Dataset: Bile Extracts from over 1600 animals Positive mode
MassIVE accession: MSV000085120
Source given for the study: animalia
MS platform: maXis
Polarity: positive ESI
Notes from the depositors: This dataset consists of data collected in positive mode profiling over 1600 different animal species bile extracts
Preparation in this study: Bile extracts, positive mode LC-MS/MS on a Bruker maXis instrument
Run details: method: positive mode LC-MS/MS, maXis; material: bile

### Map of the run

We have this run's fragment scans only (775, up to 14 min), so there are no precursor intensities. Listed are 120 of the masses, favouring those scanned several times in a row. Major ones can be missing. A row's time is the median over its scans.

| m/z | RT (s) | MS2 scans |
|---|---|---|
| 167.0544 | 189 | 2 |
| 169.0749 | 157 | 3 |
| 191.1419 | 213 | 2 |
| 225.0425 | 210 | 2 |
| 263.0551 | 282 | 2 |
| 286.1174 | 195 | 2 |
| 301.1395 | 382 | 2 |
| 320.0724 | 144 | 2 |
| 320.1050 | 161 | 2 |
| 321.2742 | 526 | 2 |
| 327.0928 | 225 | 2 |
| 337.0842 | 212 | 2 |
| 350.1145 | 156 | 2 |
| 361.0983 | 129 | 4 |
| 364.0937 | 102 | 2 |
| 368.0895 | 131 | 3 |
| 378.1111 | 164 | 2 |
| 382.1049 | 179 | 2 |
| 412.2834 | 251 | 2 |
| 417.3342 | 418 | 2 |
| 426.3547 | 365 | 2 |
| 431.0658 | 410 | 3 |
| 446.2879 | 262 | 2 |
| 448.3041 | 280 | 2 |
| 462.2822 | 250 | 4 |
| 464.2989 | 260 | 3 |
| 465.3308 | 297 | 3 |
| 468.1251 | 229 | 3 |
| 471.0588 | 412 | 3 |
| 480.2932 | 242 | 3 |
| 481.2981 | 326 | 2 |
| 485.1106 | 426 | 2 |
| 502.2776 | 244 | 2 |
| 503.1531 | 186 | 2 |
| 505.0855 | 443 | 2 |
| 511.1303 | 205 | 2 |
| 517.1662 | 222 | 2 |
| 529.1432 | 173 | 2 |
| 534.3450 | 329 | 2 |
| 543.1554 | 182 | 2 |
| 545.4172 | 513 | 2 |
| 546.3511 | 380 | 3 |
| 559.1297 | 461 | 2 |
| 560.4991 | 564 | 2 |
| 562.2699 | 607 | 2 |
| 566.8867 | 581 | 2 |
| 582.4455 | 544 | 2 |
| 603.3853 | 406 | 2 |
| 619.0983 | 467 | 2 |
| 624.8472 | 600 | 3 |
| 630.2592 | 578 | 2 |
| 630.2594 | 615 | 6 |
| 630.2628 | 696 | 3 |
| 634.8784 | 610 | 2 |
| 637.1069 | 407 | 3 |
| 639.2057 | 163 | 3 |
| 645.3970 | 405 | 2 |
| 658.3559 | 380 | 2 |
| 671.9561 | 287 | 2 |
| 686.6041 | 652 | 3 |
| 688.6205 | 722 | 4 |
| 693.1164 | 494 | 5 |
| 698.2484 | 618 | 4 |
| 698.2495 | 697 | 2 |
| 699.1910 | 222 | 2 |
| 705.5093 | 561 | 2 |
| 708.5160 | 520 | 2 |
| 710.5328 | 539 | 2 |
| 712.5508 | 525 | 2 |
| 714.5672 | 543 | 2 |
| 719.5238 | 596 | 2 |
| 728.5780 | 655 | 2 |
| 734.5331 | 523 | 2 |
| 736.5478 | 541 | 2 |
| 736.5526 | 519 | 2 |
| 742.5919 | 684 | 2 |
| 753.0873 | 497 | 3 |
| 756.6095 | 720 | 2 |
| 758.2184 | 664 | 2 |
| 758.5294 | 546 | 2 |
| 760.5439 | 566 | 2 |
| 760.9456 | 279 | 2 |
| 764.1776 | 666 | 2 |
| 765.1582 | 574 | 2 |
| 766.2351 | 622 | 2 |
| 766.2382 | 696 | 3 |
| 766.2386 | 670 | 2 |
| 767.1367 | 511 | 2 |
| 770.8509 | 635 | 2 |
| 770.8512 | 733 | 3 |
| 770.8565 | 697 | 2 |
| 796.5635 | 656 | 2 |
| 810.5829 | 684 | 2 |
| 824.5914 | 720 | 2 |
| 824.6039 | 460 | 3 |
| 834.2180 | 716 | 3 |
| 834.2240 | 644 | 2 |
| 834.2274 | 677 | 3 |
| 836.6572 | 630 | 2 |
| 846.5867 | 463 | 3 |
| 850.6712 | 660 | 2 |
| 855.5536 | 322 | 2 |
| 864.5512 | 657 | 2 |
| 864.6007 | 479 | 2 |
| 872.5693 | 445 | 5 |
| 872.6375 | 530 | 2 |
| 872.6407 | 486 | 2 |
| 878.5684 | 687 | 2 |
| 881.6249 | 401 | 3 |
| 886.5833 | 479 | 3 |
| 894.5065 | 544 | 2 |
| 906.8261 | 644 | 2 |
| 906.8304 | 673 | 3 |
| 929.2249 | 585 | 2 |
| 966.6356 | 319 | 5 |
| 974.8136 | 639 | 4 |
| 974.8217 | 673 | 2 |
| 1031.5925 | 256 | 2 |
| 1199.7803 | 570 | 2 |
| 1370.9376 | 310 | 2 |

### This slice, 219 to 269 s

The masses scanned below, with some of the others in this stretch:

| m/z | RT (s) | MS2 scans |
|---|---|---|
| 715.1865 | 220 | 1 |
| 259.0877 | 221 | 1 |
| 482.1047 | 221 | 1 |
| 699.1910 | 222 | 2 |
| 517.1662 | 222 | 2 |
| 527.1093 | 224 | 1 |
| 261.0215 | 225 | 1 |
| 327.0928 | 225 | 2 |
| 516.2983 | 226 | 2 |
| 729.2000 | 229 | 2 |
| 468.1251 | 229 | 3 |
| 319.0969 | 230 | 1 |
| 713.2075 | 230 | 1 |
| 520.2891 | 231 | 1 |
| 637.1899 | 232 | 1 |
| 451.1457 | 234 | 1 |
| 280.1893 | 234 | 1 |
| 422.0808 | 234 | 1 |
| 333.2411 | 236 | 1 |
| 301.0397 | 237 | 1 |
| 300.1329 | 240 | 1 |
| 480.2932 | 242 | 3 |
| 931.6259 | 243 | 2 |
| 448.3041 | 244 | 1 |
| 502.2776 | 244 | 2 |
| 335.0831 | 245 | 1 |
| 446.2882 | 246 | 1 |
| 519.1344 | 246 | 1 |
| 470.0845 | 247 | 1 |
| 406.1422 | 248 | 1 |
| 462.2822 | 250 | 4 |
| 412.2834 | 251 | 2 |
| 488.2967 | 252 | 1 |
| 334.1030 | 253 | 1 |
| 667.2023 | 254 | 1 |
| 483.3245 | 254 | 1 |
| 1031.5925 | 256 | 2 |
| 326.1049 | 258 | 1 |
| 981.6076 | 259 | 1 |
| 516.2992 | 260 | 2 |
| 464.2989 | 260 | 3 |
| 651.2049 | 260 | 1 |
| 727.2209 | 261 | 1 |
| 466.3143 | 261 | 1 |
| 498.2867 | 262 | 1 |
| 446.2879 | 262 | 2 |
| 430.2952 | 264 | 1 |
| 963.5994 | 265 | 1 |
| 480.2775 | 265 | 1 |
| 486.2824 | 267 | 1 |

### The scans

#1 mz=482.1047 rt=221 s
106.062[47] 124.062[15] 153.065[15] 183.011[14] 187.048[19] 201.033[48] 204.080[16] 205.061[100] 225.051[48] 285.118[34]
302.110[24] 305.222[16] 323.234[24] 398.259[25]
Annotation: Candidate ion formulas, none certain: C20H24N3O7S2+, score 0.09. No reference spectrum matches.

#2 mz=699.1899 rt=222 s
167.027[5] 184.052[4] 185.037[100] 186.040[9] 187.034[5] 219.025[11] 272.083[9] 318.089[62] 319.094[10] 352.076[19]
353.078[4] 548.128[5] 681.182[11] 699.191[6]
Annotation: Neutral losses: H2O to 681.182. Formula: undetermined. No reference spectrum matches.

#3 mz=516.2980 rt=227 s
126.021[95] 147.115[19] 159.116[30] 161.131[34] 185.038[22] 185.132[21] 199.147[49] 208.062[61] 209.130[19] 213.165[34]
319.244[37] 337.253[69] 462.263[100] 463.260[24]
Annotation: [M+H]+ of C26H45NO7S; best candidate, uncertain: taurohyocholic acid, CC(CCC(=O)NCCS(=O)(=O)O)C1CCC2C3C(O)C(O)C4CC(O)CCC4(C)C3CCC12C. Estimated probability 0.70. Likely class: Steroids and steroid derivatives.
Possible structures for C26H45NO7S [M+H]+ (probability):
- taurohyocholic acid, CC(CCC(=O)NCCS(=O)(=O)O)C1CCC2C3C(O)C(O)C4CC(O)CCC4(C)C3CCC12C: 0.70
- something else: 0.30
Peak formulas, by exact mass:
- 126.021 = C2H8NO3S+
- 147.115 = C11H15+
- 159.116 = C12H15+
- 161.131 = C12H17+
- 185.132 = C14H17+
- 199.147 = C15H19+
- 209.130 = C16H17+

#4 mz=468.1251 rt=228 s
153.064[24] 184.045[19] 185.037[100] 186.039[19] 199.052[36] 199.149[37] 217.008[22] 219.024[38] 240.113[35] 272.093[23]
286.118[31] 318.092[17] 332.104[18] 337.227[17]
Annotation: Candidate ion formulas, none certain: C19H22N3O11+, score 0.18; C20H26N3O6S2+, score 0.09. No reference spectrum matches.

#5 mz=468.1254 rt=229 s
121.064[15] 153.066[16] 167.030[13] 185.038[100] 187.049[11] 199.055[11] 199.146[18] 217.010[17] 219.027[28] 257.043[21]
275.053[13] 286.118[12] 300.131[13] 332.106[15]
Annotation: Candidate ion formulas, none certain: C19H22N3O11+, score 0.15; C20H26N3O6S2+, score 0.09. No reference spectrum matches.

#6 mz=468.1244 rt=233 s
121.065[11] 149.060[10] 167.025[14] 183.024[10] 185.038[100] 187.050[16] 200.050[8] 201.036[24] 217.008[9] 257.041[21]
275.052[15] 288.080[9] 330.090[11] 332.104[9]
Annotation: Candidate ion formulas, none certain: C19H22N3O11+, score 0.19; C20H26N3O6S2+, score 0.09. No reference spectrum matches.

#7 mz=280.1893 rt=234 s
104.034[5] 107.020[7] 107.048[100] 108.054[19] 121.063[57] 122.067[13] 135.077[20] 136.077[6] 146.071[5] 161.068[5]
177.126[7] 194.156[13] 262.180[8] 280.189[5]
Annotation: C16H26NO3+; most likely C16H25NO3 as [M+H]+. No structure assigned. This scan alone may not settle the call. Estimated probability 0.72.
Peak formulas, by exact mass:
- 104.034 = C3H6NO3+ (loss of C13H20)
- 107.048 = C7H7O+ (loss of C9H19NO2)
- 136.077 = C8H10NO+ (loss of C8H16O2)
- 177.126 = C12H17O+ (loss of C4H9NO2)
- 194.156 = C12H20NO+ (loss of C4H6O2)
- 262.180 = C16H24NO2+ (loss of H2O)
- 280.189 = C16H26NO3+ precursor

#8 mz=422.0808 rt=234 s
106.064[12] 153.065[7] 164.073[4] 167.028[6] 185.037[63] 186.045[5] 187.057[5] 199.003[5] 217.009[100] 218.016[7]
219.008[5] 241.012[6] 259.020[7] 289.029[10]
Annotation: Candidate ion formulas, none certain: C17H16N3O10+, score 0.11. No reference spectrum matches.

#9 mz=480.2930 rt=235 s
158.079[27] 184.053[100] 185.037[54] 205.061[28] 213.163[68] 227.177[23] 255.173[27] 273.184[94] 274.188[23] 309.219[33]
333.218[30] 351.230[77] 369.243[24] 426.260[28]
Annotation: C26H42NO7+; most likely C26H41NO7 as [M+H]+. No structure assigned. Estimated probability 0.76. Likely class: Steroids and steroid derivatives. This scan alone may not settle the call.
Peak formulas, by exact mass:
- 158.079 = C7H12NO3+
- 213.163 = C16H21+
- 227.177 = C17H23+
- 255.173 = C18H23O+
- 273.184 = C18H25O2+
- 333.218 = C24H29O+
- 351.230 = C24H31O2+
- 369.243 = C24H33O3+

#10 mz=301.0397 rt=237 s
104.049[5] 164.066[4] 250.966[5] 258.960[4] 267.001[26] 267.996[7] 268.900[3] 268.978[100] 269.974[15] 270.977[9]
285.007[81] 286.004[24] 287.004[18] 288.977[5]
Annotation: Reads as siloxane background ion. Estimated probability 0.95.

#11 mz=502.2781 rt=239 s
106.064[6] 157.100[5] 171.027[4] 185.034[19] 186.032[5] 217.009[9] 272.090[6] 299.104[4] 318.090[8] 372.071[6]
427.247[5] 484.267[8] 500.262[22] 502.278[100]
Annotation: Elutes with scan 9, and the two masses fit one molecule, C26H41NO7, as [M+H]+ there and [M+Na]+ here. From this scan alone: Tentative composition C25H44NO7S+. This scan alone may not settle the call. Estimated probability 0.57.
Possible structures for C25H43NO7S [M+H]+ (probability):
- CC(CC(=O)NCCS(=O)(=O)O)C1CCC2C3C(O)CC4CC(O)CCC4(C)C3CC(O)C12C: 0.13
- CC12CCC(O)CC1CC(O)C1C2CC(O)C2(C)C(CCCC(=O)NCCS(=O)(=O)O)CCC12: 0.05
- something else: 0.82
Peak formulas, by exact mass:
- 106.064 = C7H8N+
- 157.100 = C12H13+
- 272.090 = C15H14NO4+
- 427.247 = C23H39O5S+ (loss of C2H5NO2)
- 484.267 = C25H42NO6S+ (loss of H2O)
- 502.278 = C25H44NO7S+ precursor

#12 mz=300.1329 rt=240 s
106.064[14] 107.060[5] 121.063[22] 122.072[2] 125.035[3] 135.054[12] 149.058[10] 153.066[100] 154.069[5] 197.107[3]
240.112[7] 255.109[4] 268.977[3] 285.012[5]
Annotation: Candidate ion formulas, none certain: C16H18N3O3+, score 0.63. Top candidate: [M+H]+ of C16H17N3O3. Under C16H18N3O3+: fragment formulas: 240.112 C14H14N3O+, 153.066 C7H9N2O2+, 135.054 C7H7N2O+, 107.060 C6H7N2+, 106.064 C7H8N+. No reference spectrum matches.

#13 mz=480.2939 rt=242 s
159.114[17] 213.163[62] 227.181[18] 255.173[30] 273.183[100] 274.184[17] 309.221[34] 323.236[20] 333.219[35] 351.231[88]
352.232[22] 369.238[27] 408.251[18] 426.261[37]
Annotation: C26H42NO7+; most likely C26H41NO7 as [M+H]+. No structure assigned. This scan alone may not settle the call. Estimated probability 0.81.
Peak formulas, by exact mass:
- 213.163 = C16H21+
- 227.181 = C17H23+
- 255.173 = C18H23O+
- 273.183 = C18H25O2+
- 323.236 = C23H31O+
- 333.219 = C24H29O+
- 351.231 = C24H31O2+
- 408.251 = C26H34NO3+
- 426.261 = C26H36NO4+ (loss of 3 H2O)

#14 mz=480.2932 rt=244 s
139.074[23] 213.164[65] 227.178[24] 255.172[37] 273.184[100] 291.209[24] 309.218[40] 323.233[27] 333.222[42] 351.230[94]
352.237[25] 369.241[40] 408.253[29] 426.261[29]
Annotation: C26H42NO7+; most likely C26H41NO7 as [M+H]+. No structure assigned. This scan alone may not settle the call. Estimated probability 0.81.
Peak formulas, by exact mass:
- 139.074 = C8H11O2+
- 213.164 = C16H21+
- 227.178 = C17H23+
- 255.172 = C18H23O+
- 273.184 = C18H25O2+
- 323.233 = C23H31O+
- 333.222 = C24H29O+
- 351.230 = C24H31O2+
- 369.241 = C24H33O3+
- 408.253 = C26H34NO3+
- 426.261 = C26H36NO4+ (loss of 3 H2O)

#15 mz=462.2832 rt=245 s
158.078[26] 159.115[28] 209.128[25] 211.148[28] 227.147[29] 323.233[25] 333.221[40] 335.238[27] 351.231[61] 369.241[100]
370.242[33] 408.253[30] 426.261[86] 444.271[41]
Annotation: Composition C26H40NO6+; not identified further. This scan alone may not settle the call. Estimated probability 0.92.
Peak formulas, by exact mass:
- 159.115 = C12H15+
- 211.148 = C16H19+
- 323.233 = C23H31O+ (loss of C3H9NO5)
- 333.221 = C24H29O+
- 335.238 = C24H31O+
- 351.231 = C24H31O2+
- 369.241 = C24H33O3+ (loss of C2H7NO3)
- 408.253 = C26H34NO3+ (loss of 3 H2O)
- 426.261 = C26H36NO4+ (loss of 2 H2O)
- 444.271 = C26H38NO5+ (loss of H2O)

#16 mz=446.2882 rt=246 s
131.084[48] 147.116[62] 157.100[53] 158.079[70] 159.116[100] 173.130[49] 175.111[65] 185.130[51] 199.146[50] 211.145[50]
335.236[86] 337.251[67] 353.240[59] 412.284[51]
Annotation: Tentative composition C26H40NO5+. Estimated probability 0.83.
Peak formulas, by exact mass:
- 131.084 = C10H11+
- 147.116 = C11H15+
- 157.100 = C12H13+
- 159.116 = C12H15+
- 173.130 = C13H17+
- 175.111 = C12H15O+
- 199.146 = C15H19+
- 335.236 = C24H31O+
- 337.251 = C24H33O+ (loss of C2H7NO4)

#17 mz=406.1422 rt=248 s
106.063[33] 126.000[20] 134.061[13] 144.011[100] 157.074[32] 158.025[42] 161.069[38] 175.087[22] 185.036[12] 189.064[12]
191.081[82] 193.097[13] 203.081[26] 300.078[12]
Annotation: Candidate ion formulas, none certain: C19H24N3O5S+, score 0.40. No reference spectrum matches.

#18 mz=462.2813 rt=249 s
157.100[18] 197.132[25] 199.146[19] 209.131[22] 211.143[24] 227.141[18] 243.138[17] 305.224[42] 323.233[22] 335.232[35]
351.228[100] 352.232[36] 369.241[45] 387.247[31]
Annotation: Tentative composition C26H40NO6+. This scan alone may not settle the call. Estimated probability 0.88.
Peak formulas, by exact mass:
- 157.100 = C12H13+
- 197.132 = C15H17+
- 199.146 = C15H19+
- 209.131 = C16H17+
- 227.141 = C16H19O+
- 243.138 = C16H19O2+
- 305.224 = C23H29+
- 323.233 = C23H31O+ (loss of C3H9NO5)
- 351.228 = C24H31O2+
- 369.241 = C24H33O3+ (loss of C2H7NO3)

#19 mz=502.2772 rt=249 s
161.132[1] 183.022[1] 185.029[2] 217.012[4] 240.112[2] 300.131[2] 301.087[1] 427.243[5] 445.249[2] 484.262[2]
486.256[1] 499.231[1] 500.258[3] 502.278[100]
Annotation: This mass peaks at the same time as that of scan 9, and together they fit one molecule, C26H41NO7, as [M+H]+ there and [M+Na]+ here. From this scan alone: Tentative composition C25H44NO7S+. This scan alone may not settle the call. Estimated probability 0.64.
Peak formulas, by exact mass:
- 161.132 = C12H17+
- 486.256 = C24H40NO7S+ (loss of CH4)
- 502.278 = C25H44NO7S+ precursor

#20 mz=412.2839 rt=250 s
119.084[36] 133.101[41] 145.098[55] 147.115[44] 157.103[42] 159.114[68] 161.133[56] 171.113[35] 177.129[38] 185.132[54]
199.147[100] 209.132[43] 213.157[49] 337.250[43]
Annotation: C26H38NO3+; most likely C26H41NO5 as [M+H-2H2O]+. No structure assigned. Estimated probability 0.87. Likely class: Steroids and steroid derivatives.
Peak formulas, by exact mass:
- 119.084 = C9H11+
- 133.101 = C10H13+
- 157.103 = C12H13+
- 161.133 = C12H17+
- 177.129 = C12H17O+
- 185.132 = C14H17+
- 199.147 = C15H19+
- 209.132 = C16H17+
- 337.250 = C24H33O+ (loss of C2H5NO2)

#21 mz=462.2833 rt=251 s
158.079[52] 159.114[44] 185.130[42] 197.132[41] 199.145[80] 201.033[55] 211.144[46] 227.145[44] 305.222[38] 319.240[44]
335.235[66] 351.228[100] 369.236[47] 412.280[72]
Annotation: C26H40NO6+; most likely C26H39NO6 as [M+H]+. No structure assigned. This scan alone may not settle the call. Estimated probability 0.70.
Peak formulas, by exact mass:
- 185.130 = C14H17+
- 197.132 = C15H17+
- 319.240 = C24H31+
- 335.235 = C24H31O+
- 351.228 = C24H31O2+

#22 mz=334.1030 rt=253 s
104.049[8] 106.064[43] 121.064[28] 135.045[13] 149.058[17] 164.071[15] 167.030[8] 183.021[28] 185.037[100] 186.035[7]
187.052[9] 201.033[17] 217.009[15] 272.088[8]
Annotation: Tentative composition C18H17NNaO4+. This ion alone may not settle the call. Estimated probability 0.60.
Peak formulas, by exact mass:
- 135.045 = C8H7O2+ (loss of C10H10NNaO2)
- 164.071 = C9H10NO2+ (loss of C9H7NaO2)
- 167.030 = C6H8NaO4+ (loss of C12H9N)

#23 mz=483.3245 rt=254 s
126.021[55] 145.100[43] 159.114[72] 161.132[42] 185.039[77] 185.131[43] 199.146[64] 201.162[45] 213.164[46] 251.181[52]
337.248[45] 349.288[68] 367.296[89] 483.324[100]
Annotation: Candidate ion formulas, none certain: C26H47N2O4S+, score 0.20. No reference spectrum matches.

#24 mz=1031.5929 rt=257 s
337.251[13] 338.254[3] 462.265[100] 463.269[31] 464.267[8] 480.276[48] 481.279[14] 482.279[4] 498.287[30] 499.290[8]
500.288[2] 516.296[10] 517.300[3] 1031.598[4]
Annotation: Composition C52H91N2O14S2+; not identified further. Estimated probability 1.00. Likely class: Steroids and steroid derivatives.

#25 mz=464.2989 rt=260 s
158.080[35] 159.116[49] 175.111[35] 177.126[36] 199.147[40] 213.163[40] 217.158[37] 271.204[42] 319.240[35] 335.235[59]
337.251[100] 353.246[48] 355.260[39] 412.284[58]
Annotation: C26H42NO6+; most likely C26H41NO6 as [M+H]+. No structure assigned. Estimated probability 0.72.
Possible structures for C26H41NO6 [M+H]+ (probability):
- CC(CCC(=O)N=CC(=O)O)C1CCC2C3C(O)C(O)C4CC(O)CCC4(C)C3CCC12C: 0.19
- something else: 0.81
Peak formulas, by exact mass:
- 158.080 = C7H12NO3+
- 159.116 = C12H15+
- 175.111 = C12H15O+
- 177.126 = C12H17O+
- 199.147 = C15H19+
- 213.163 = C16H21+
- 217.158 = C15H21O+
- 271.204 = C19H27O+ (loss of C7H15NO5)
- 319.240 = C24H31+
- 335.235 = C24H31O+
- 337.251 = C24H33O+
- 353.246 = C24H33O2+
- 355.260 = C24H35O2+ (loss of C2H7NO4)

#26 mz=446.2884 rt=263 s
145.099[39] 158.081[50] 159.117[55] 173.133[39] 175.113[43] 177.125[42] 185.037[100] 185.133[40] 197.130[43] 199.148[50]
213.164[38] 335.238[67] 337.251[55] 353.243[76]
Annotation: Comes out with scan 25, and the two masses fit one molecule, C26H41NO6, as [M+H]+ there and [M+H-H2O]+ here. The ion is then C26H40NO5+.
Peak formulas, by exact mass:
- 145.099 = C11H13+
- 158.081 = C7H12NO3+
- 159.117 = C12H15+
- 173.133 = C13H17+
- 175.113 = C12H15O+
- 185.133 = C14H17+
- 197.130 = C15H17+
- 199.148 = C15H19+
- 213.164 = C16H21+
- 335.238 = C24H31O+
- 337.251 = C24H33O+ (loss of C2H7NO4)
- 353.243 = C24H33O2+ (loss of C2H7NO3)

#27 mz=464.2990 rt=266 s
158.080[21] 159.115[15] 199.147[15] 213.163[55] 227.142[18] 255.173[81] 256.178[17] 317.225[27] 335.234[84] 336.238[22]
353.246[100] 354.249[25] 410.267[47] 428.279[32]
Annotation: Composition C26H42NO6+; not identified further. Estimated probability 0.96.
Peak formulas, by exact mass:
- 158.080 = C7H12NO3+
- 159.115 = C12H15+
- 199.147 = C15H19+
- 213.163 = C16H21+
- 227.142 = C16H19O+
- 255.173 = C18H23O+
- 317.225 = C24H29+
- 335.234 = C24H31O+
- 353.246 = C24H33O2+
- 410.267 = C26H36NO3+ (loss of 3 H2O)
- 428.279 = C26H38NO4+ (loss of 2 H2O)

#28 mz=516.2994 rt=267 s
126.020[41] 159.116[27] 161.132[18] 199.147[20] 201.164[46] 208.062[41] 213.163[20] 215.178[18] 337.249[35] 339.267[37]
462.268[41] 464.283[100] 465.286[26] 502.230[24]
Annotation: Composition C26H46NO7S+; not identified further. Estimated probability 0.98. Likely class: Steroids and steroid derivatives.
Peak formulas, by exact mass:
- 126.020 = C5H4NO3+
- 159.116 = C12H15+
- 161.132 = C12H17+
- 199.147 = C15H19+
- 201.164 = C15H21+
- 208.062 = C7H14NO4S+
- 213.163 = C16H21+
- 215.178 = C16H23+
- 337.249 = C24H33O+
- 462.268 = C26H40NO4S+ (loss of 3 H2O)

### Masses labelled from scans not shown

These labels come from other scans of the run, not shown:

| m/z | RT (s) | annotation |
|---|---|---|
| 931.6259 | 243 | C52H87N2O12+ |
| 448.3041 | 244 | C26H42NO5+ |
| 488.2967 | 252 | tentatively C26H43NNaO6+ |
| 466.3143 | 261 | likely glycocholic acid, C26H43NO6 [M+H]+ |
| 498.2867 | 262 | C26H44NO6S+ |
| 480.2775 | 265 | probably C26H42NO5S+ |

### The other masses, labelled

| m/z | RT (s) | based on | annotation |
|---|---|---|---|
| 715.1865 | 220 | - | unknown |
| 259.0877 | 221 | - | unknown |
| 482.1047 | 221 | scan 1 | unknown |
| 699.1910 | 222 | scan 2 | unknown |
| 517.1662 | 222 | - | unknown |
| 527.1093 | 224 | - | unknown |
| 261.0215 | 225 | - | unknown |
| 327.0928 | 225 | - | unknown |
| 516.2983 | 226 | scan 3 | tentatively taurohyocholic acid, C26H45NO7S [M+H]+ |
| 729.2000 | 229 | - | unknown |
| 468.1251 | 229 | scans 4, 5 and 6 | unknown |
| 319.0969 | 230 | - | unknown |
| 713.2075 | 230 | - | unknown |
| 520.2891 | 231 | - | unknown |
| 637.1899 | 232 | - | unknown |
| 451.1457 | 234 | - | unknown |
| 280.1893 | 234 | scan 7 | probably C16H25NO3 [M+H]+ |
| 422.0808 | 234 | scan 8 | unknown |
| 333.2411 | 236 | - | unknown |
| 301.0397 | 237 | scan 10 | probably a siloxane background ion |
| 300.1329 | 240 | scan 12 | unknown |
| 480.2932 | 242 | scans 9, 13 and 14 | probably C26H41NO7 [M+H]+ |
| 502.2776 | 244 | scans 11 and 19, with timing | tentatively C25H44NO7S+, though it may just be [M+Na]+ of the molecule that gives 480.2932 (C26H41NO7) |
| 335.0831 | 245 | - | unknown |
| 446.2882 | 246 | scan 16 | tentatively C26H40NO5+ |
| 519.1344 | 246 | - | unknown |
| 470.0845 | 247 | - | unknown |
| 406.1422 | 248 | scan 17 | unknown |
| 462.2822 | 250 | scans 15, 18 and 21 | probably C26H39NO6 [M+H]+ |
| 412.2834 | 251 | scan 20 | probably C26H41NO5 [M+H-2H2O]+ |
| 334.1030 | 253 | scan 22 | tentatively C18H17NNaO4+ |
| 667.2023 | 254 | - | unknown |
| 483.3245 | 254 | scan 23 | unknown |
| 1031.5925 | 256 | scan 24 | C52H91N2O14S2+ |
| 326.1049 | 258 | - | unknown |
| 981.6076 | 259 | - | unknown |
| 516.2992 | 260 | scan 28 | C26H46NO7S+ |
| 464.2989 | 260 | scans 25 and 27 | probably C26H41NO6 [M+H]+ |
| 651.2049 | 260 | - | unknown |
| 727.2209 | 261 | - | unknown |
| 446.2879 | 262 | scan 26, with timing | probably [M+H-H2O]+ of the molecule that gives 464.2989 (C26H41NO6) |
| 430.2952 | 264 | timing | probably [M+H-2H2O]+ of the molecule that gives 466.3143 (likely glycocholic acid) |
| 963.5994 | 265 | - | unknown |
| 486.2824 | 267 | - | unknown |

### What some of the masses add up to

- At 260 s, 2 masses probably come from one molecule, C26H41NO6: 464.2989 [M+H]+ and 446.2879 [M+H-H2O]+.
- At 261 s, 2 masses probably come from one molecule, likely glycocholic acid (C26H43NO6): 466.3143 [M+H]+ and 430.2952 [M+H-2H2O]+.